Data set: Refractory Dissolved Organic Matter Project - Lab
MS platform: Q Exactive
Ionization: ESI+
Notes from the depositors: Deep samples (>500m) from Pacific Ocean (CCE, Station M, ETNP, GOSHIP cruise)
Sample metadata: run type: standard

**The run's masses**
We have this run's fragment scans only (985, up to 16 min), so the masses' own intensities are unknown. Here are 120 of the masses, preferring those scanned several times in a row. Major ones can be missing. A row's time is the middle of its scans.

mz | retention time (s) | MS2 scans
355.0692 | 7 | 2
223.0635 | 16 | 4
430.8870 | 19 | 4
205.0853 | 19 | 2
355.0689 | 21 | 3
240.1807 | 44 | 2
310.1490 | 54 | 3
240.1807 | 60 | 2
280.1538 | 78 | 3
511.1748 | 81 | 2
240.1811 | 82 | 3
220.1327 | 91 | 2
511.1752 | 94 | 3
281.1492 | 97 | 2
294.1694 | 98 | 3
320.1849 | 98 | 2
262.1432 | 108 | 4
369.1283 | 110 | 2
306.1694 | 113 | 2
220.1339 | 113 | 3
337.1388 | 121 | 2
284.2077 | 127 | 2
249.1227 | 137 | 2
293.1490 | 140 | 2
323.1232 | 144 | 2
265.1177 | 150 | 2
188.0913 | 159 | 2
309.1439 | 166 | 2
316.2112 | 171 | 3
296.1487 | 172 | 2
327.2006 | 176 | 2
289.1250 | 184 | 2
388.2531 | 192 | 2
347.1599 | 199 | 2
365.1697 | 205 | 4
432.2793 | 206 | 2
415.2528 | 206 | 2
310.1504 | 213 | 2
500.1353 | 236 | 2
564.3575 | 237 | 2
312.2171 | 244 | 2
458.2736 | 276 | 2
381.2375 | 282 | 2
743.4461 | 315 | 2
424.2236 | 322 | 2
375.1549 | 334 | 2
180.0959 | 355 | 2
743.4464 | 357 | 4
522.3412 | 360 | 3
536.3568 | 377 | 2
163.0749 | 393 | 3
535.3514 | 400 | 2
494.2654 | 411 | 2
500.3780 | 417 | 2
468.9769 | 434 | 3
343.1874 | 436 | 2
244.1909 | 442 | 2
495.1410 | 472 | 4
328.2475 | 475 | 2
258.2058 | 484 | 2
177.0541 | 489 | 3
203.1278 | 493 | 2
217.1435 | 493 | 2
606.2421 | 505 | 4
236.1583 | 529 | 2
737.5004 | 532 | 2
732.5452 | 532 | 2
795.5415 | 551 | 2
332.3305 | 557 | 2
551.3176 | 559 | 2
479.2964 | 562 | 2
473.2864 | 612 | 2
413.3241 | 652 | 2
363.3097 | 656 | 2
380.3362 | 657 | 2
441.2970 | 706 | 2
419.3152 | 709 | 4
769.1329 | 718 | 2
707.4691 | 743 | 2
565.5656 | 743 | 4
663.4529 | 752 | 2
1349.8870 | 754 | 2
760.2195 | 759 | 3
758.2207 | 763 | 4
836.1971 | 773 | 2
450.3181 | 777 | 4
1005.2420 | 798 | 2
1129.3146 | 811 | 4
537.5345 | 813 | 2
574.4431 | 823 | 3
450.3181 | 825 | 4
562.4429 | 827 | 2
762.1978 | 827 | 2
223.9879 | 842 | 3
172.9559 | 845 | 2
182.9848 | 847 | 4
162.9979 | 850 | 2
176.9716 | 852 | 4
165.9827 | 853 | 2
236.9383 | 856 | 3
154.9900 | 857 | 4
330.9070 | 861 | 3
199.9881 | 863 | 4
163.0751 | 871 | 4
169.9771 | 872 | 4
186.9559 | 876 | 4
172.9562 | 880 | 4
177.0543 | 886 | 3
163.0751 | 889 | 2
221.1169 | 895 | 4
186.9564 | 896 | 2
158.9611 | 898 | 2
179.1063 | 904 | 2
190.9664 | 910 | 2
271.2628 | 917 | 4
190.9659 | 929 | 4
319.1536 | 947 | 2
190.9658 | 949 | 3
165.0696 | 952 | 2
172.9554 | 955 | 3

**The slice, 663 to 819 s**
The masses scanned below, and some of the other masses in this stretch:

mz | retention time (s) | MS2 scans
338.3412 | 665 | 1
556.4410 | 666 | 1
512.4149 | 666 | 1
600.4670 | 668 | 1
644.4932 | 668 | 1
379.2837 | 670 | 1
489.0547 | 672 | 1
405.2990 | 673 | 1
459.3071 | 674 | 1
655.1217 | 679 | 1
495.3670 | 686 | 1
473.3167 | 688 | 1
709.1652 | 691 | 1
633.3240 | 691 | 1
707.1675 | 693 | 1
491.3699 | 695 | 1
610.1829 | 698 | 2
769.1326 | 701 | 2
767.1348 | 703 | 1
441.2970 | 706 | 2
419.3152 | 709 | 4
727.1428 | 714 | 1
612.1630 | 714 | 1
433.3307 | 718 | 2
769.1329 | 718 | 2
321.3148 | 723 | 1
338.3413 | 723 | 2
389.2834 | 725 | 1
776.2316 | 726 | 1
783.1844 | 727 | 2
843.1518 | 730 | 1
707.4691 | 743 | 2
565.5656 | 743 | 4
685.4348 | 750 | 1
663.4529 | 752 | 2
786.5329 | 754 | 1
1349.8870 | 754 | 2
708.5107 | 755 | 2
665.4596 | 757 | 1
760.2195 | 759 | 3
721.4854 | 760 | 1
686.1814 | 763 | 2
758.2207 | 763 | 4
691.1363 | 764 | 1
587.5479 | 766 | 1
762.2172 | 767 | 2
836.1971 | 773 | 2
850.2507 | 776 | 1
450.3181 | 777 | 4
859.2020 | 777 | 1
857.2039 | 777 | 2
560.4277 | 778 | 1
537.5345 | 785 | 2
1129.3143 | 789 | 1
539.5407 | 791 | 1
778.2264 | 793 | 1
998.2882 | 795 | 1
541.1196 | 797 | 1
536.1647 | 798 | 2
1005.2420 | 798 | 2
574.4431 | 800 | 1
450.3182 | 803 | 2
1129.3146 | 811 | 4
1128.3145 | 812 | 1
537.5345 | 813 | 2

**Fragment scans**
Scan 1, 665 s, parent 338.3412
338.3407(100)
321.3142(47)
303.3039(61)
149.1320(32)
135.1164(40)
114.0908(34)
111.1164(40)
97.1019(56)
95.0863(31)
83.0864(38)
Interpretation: [M+H]+ of FA 22:1 amide, C22H43NO.

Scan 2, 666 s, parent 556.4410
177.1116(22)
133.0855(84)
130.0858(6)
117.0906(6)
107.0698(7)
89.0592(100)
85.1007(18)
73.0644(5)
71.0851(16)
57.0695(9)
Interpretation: Composition C28H62NO9+; not identified further.

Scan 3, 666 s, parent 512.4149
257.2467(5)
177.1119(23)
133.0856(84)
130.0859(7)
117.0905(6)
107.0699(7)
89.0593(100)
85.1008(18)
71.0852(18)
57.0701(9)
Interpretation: Ion C26H58NO8+, likely [M+NH4]+ of C26H54O8; structure open.

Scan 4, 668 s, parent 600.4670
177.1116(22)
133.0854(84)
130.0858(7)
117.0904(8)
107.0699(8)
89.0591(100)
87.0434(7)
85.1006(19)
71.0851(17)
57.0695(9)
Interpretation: Composition C30H66NO10+; not identified further.

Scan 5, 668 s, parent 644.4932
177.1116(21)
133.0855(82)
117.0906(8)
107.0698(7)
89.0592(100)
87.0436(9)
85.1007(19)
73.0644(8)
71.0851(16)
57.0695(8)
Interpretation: [M+NH4]+ of C32H66O11; a weak lead is CCCCCCCCCCCCOCCOCCOCCOCCOCCOCCOCCOCCOCCOCCO or something close to it.
Candidates for C32H66O11 [M+NH4]+, with the chance of each: 0.33 CCCCCCCCCCCCOCCOCCOCCOCCOCCOCCOCCOCCOCCOCCO | 0.67 none of these

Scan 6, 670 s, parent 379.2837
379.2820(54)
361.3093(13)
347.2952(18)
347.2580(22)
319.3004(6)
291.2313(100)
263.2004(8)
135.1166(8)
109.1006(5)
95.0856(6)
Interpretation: Neutral losses: CH4O to 347.2580. Best ion formula, uncertain: C23H39O4+.

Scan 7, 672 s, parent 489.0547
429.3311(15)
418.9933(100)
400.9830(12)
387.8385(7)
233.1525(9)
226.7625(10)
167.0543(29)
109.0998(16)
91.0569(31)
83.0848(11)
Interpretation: Fragments with one fitting formula: 83.0848 C6H11+. No formula scored well. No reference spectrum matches.

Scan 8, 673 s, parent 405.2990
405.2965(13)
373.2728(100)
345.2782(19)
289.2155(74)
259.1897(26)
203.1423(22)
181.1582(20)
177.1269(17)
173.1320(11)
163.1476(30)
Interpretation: Composition C25H41O4+; not identified further.

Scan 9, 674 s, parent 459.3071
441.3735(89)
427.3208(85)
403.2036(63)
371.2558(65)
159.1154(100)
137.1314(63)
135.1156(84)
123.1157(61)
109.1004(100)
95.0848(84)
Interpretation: Best ion formula, uncertain: C26H44NaO5+. This ion alone may not settle the call.

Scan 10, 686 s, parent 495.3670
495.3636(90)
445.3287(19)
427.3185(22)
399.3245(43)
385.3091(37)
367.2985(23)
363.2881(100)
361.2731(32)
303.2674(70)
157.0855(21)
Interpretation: Ion C29H51O6+, likely [M+H]+ of C29H50O6; structure open.

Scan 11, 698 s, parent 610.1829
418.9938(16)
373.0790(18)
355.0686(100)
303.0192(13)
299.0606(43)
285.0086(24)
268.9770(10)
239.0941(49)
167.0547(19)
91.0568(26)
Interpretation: Likely siloxane background ion.

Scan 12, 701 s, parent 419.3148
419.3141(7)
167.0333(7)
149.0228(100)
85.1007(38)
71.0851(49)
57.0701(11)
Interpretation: The ion is best explained as C26H43O4+.

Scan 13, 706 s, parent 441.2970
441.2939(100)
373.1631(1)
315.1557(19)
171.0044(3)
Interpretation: [M+Na]+ of C26H42O4; a weak lead is Diisononyl phthalate, CC(C)CCCCCCOC(=O)c1ccccc1C(=O)OCCCCCCC(C)C or something close to it. A better scan would help confirm this.
Candidates for C26H42O4 [M+Na]+, with the chance of each: 0.46 Diisononyl phthalate, CC(C)CCCCCCOC(=O)c1ccccc1C(=O)OCCCCCCC(C)C | 0.11 Bis(3,5,5-trimethylhexyl) phthalate, CC(CCOC(=O)c1ccccc1C(=O)OCCC(C)CC(C)(C)C)CC(C)(C)C | 0.07 bis(2,4-dimethylheptyl) benzene-1,2-dicarboxylate, CCCC(C)CC(C)COC(=O)c1ccccc1C(=O)OCC(C)CC(C)CCC | 0.05 Dinonyl phthalate, CCCCCCCCCOC(=O)c1ccccc1C(=O)OCCCCCCCCC | 0.04 Di(2,6-dimethyl-4-heptyl) phthalate, CC(C)CC(CC(C)C)OC(=O)c1ccccc1C(=O)OC(CC(C)C)CC(C)C | 0.27 none of these

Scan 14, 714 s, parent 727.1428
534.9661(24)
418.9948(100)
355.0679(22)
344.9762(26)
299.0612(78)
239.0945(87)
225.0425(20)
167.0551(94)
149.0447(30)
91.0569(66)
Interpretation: Likely siloxane background ion.

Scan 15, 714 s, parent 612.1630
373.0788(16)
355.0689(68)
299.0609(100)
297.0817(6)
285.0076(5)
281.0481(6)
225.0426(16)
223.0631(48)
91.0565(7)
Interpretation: Likely siloxane background ion.

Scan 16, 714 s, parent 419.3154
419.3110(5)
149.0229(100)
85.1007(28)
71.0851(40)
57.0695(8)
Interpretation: Comes out with scan 13, and together they fit one molecule, C26H42O4, as [M+Na]+ there and [M+H]+ here. From this scan alone: Fragments with one fitting formula: 85.1007 C6H13+, 71.0851 C5H11+, 57.0695 C4H9+. Formula candidates: C26H43O4+, score 0.37. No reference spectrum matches.

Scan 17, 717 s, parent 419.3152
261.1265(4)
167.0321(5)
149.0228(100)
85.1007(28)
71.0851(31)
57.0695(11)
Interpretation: Appears at about the same time as scan 13, and together they fit one molecule, C26H42O4, as [M+Na]+ there and [M+H]+ here. From this scan alone: Fragments with one fitting formula: 85.1007 C6H13+, 71.0851 C5H11+, 57.0695 C4H9+. Formula candidates: C26H43O4+, score 0.69. If right, neutral C26H42O4, [M+H]+. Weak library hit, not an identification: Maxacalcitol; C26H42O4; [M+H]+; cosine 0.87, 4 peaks.

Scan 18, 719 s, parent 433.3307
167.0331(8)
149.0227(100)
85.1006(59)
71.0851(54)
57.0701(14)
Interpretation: Ion C27H45O4+, likely [M+H]+ of C27H44O4; structure open.
Candidates for C27H44O4 [M+H]+, with the chance of each: 0.14 CC(C)CCCCCCCOC(=O)c1ccccc1C(=O)OCCCCCCC(C)C | 0.09 2-O-decyl 1-O-nonyl benzene-1,2-dicarboxylate, CCCCCCCCCCOC(=O)c1ccccc1C(=O)OCCCCCCCCC | 0.77 none of these

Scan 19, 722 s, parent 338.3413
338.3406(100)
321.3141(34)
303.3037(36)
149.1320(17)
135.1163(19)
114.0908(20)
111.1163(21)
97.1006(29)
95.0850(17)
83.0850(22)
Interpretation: Ion C22H44NO+, likely [M+H]+ of C22H43NO; structure open.

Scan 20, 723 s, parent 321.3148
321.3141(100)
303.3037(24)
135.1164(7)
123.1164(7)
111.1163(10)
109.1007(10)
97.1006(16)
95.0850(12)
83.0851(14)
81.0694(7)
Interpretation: Appears at about the same time as scan 19, and the two masses fit one molecule, C22H43NO, as [M+H]+ there and [M+H-NH3]+ here. That would make the ion C22H41O+.

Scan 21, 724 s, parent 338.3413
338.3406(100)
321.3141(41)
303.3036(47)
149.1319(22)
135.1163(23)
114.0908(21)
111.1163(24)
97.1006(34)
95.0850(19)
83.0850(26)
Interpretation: Ion C22H44NO+, likely [M+H]+ of C22H43NO; structure open.

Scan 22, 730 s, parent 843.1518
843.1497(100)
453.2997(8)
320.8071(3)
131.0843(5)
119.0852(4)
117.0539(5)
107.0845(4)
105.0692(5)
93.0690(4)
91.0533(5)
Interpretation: Fragments with one fitting formula: 119.0852 C9H11+, 117.0539 C5H9O3+, 105.0692 C8H9+, 93.0690 C7H9+. No formula scored well. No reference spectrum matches.

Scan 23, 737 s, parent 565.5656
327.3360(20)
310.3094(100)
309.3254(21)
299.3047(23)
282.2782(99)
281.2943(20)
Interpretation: Likely N-[2-(hexadecanoylamino)ethyl]octadecanamide, CCCCCCCCCCCCCCCCCC(=O)NCCNC(=O)CCCCCCCCCCCCCCC or a close isomer (C36H72N2O2, [M+H]+). Class: Fatty Acyls.

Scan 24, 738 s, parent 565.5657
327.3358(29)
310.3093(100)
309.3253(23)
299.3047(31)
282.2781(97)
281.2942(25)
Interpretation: Likely N-[2-(hexadecanoylamino)ethyl]octadecanamide, CCCCCCCCCCCCCCCCCC(=O)NCCNC(=O)CCCCCCCCCCCCCCC or a close isomer (C36H72N2O2, [M+H]+).

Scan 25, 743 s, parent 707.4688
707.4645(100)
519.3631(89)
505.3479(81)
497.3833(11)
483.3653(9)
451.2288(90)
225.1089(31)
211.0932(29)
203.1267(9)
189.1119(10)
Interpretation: Best ion formula, uncertain: C38H68NaO10+.

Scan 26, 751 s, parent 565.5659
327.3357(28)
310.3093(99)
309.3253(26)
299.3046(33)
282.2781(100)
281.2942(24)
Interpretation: Likely N-[2-(hexadecanoylamino)ethyl]octadecanamide, CCCCCCCCCCCCCCCCCC(=O)NCCNC(=O)CCCCCCCCCCCCCCC or a close isomer (C36H72N2O2, [M+H]+).

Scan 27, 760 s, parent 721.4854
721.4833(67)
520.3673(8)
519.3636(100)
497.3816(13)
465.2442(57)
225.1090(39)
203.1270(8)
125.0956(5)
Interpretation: Ion C39H70NaO10+, likely [M+Na]+ of C39H70O10; structure open.
Candidates for C39H70O10 [M+Na]+, with the chance of each: 0.16 CCCCCCCCCCCCCCCC(=O)OCC(COC(=O)CCCCCCCC(=O)OC)OC(=O)CCCCCCCC(=O)OC (in silico) | 0.05 CCCCCCCCCCCCCCCC(=O)OC(COC(=O)CCCCCCCC(=O)OC)COC(=O)CCCCCCCC(=O)OC (in silico) | 0.79 none of these

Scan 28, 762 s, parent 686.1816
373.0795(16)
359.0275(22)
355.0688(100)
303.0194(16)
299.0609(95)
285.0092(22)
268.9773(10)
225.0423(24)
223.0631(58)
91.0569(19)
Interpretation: Likely siloxane background ion.

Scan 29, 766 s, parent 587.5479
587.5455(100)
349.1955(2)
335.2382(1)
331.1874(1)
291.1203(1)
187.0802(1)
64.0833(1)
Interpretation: Composition C36H72N2NaO2+; not identified further. This ion alone may not settle the call.

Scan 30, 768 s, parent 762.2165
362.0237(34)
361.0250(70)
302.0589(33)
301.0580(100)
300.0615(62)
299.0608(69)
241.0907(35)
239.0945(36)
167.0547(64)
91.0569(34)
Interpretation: No formula scored well. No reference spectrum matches.

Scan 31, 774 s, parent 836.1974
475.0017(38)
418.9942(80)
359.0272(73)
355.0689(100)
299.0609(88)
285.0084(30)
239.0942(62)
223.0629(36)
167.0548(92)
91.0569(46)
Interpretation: Likely siloxane background ion.

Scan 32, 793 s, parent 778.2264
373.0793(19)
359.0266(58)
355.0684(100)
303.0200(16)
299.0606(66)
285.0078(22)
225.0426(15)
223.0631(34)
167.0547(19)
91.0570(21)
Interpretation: Likely siloxane background ion.

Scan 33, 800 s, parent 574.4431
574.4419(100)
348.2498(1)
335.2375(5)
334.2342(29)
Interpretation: Ion C33H61NNaO5+, likely [M+Na]+ of C33H61NO5; structure open.
Candidates for C33H61NO5 [M+Na]+, with the chance of each: 0.24 CC(C)CCCCCCCC=CCCC(=O)OC(CCCCCCCCCCC(C)C)CC(=O)NCC(=O)O | 0.13 2-[8-[(Z)-pentadec-9-enoyl]oxyhexadecanoylamino]acetic acid, CCCCCC=CCCCCCCCC(=O)OC(CCCCCCCC)CCCCCCC(=O)NCC(=O)O | 0.63 none of these

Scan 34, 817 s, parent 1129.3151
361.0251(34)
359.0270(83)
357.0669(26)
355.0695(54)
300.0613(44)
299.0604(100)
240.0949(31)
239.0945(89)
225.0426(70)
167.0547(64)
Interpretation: Likely siloxane background ion.

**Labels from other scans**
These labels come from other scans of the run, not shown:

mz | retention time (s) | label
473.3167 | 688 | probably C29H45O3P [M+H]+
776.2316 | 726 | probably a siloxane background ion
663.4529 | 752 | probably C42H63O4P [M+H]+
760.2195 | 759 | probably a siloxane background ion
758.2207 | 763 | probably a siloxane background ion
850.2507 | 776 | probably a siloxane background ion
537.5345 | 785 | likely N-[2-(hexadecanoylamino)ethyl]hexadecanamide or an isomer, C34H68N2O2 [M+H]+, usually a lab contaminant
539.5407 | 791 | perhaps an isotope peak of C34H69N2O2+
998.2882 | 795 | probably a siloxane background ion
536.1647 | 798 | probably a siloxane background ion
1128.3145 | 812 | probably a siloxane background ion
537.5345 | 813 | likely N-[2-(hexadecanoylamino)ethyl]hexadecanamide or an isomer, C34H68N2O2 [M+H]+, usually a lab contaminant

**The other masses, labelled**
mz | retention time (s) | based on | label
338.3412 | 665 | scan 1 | FA 22:1 amide, C22H43NO [M+H]+, usually a lab contaminant
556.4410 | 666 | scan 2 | C28H62NO9+
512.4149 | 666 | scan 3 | probably C26H54O8 [M+NH4]+
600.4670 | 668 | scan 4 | C30H66NO10+
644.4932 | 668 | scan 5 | tentatively CCCCCCCCCCCCOCCOCCOCCOCCOCCOCCOCCOCCOCCOCCO or an isomer, C32H66O11 [M+NH4]+, usually a lab contaminant
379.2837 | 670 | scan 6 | tentatively C23H39O4+
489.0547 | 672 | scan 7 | unknown
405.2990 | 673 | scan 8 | C25H41O4+
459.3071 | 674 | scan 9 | tentatively C26H44NaO5+
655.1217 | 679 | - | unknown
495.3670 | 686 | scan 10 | probably C29H50O6 [M+H]+
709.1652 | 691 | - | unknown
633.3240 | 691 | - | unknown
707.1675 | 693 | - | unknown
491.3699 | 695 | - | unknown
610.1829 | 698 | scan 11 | probably a siloxane background ion
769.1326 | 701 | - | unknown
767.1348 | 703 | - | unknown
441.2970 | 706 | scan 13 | tentatively Diisononyl phthalate or an isomer, C26H42O4 [M+Na]+, usually a lab contaminant
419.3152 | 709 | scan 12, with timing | probably [M+H]+ of the molecule that gives 441.2970 (tentatively Diisononyl phthalate or an isomer), usually a lab contaminant
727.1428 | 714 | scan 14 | probably a siloxane background ion
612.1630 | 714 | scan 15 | probably a siloxane background ion
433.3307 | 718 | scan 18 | probably C27H44O4 [M+H]+
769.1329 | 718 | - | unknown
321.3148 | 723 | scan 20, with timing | probably [M+H-NH3]+ of the molecule that gives 338.3413 (C22H43NO)
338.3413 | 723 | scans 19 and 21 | probably C22H43NO [M+H]+
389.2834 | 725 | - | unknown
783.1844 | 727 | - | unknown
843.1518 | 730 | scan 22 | unknown
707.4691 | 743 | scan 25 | tentatively C38H68NaO10+
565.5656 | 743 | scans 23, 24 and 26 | likely N-[2-(hexadecanoylamino)ethyl]octadecanamide or an isomer, C36H72N2O2 [M+H]+, usually a lab contaminant
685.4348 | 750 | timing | probably [M+Na]+ of the molecule that gives 663.4529 (C42H63O4P)
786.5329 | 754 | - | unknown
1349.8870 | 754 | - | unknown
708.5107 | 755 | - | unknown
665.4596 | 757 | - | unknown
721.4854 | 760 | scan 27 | probably C39H70O10 [M+Na]+
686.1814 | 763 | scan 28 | probably a siloxane background ion
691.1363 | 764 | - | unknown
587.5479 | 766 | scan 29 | probably C36H72N2NaO2+
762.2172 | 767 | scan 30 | unknown
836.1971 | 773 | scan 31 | probably a siloxane background ion
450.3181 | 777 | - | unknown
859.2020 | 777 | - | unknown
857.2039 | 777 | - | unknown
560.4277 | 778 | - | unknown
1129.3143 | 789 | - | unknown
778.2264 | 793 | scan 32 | probably a siloxane background ion
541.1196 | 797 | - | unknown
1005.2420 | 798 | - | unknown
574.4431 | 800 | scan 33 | probably C33H61NO5 [M+Na]+
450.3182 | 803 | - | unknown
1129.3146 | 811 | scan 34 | probably a siloxane background ion

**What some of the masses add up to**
- At 706 s, 2 masses probably come from one molecule, tentatively Diisononyl phthalate or an isomer (C26H42O4), usually a lab contaminant: 441.2970 [M+Na]+ and 419.3152 [M+H]+.
- At 723 s, 2 masses probably come from one molecule, C22H43NO: 338.3413 [M+H]+ and 321.3148 [M+H-NH3]+.
- At 752 s, 2 masses probably come from one molecule, C42H63O4P: 663.4529 [M+H]+ and 685.4348 [M+Na]+.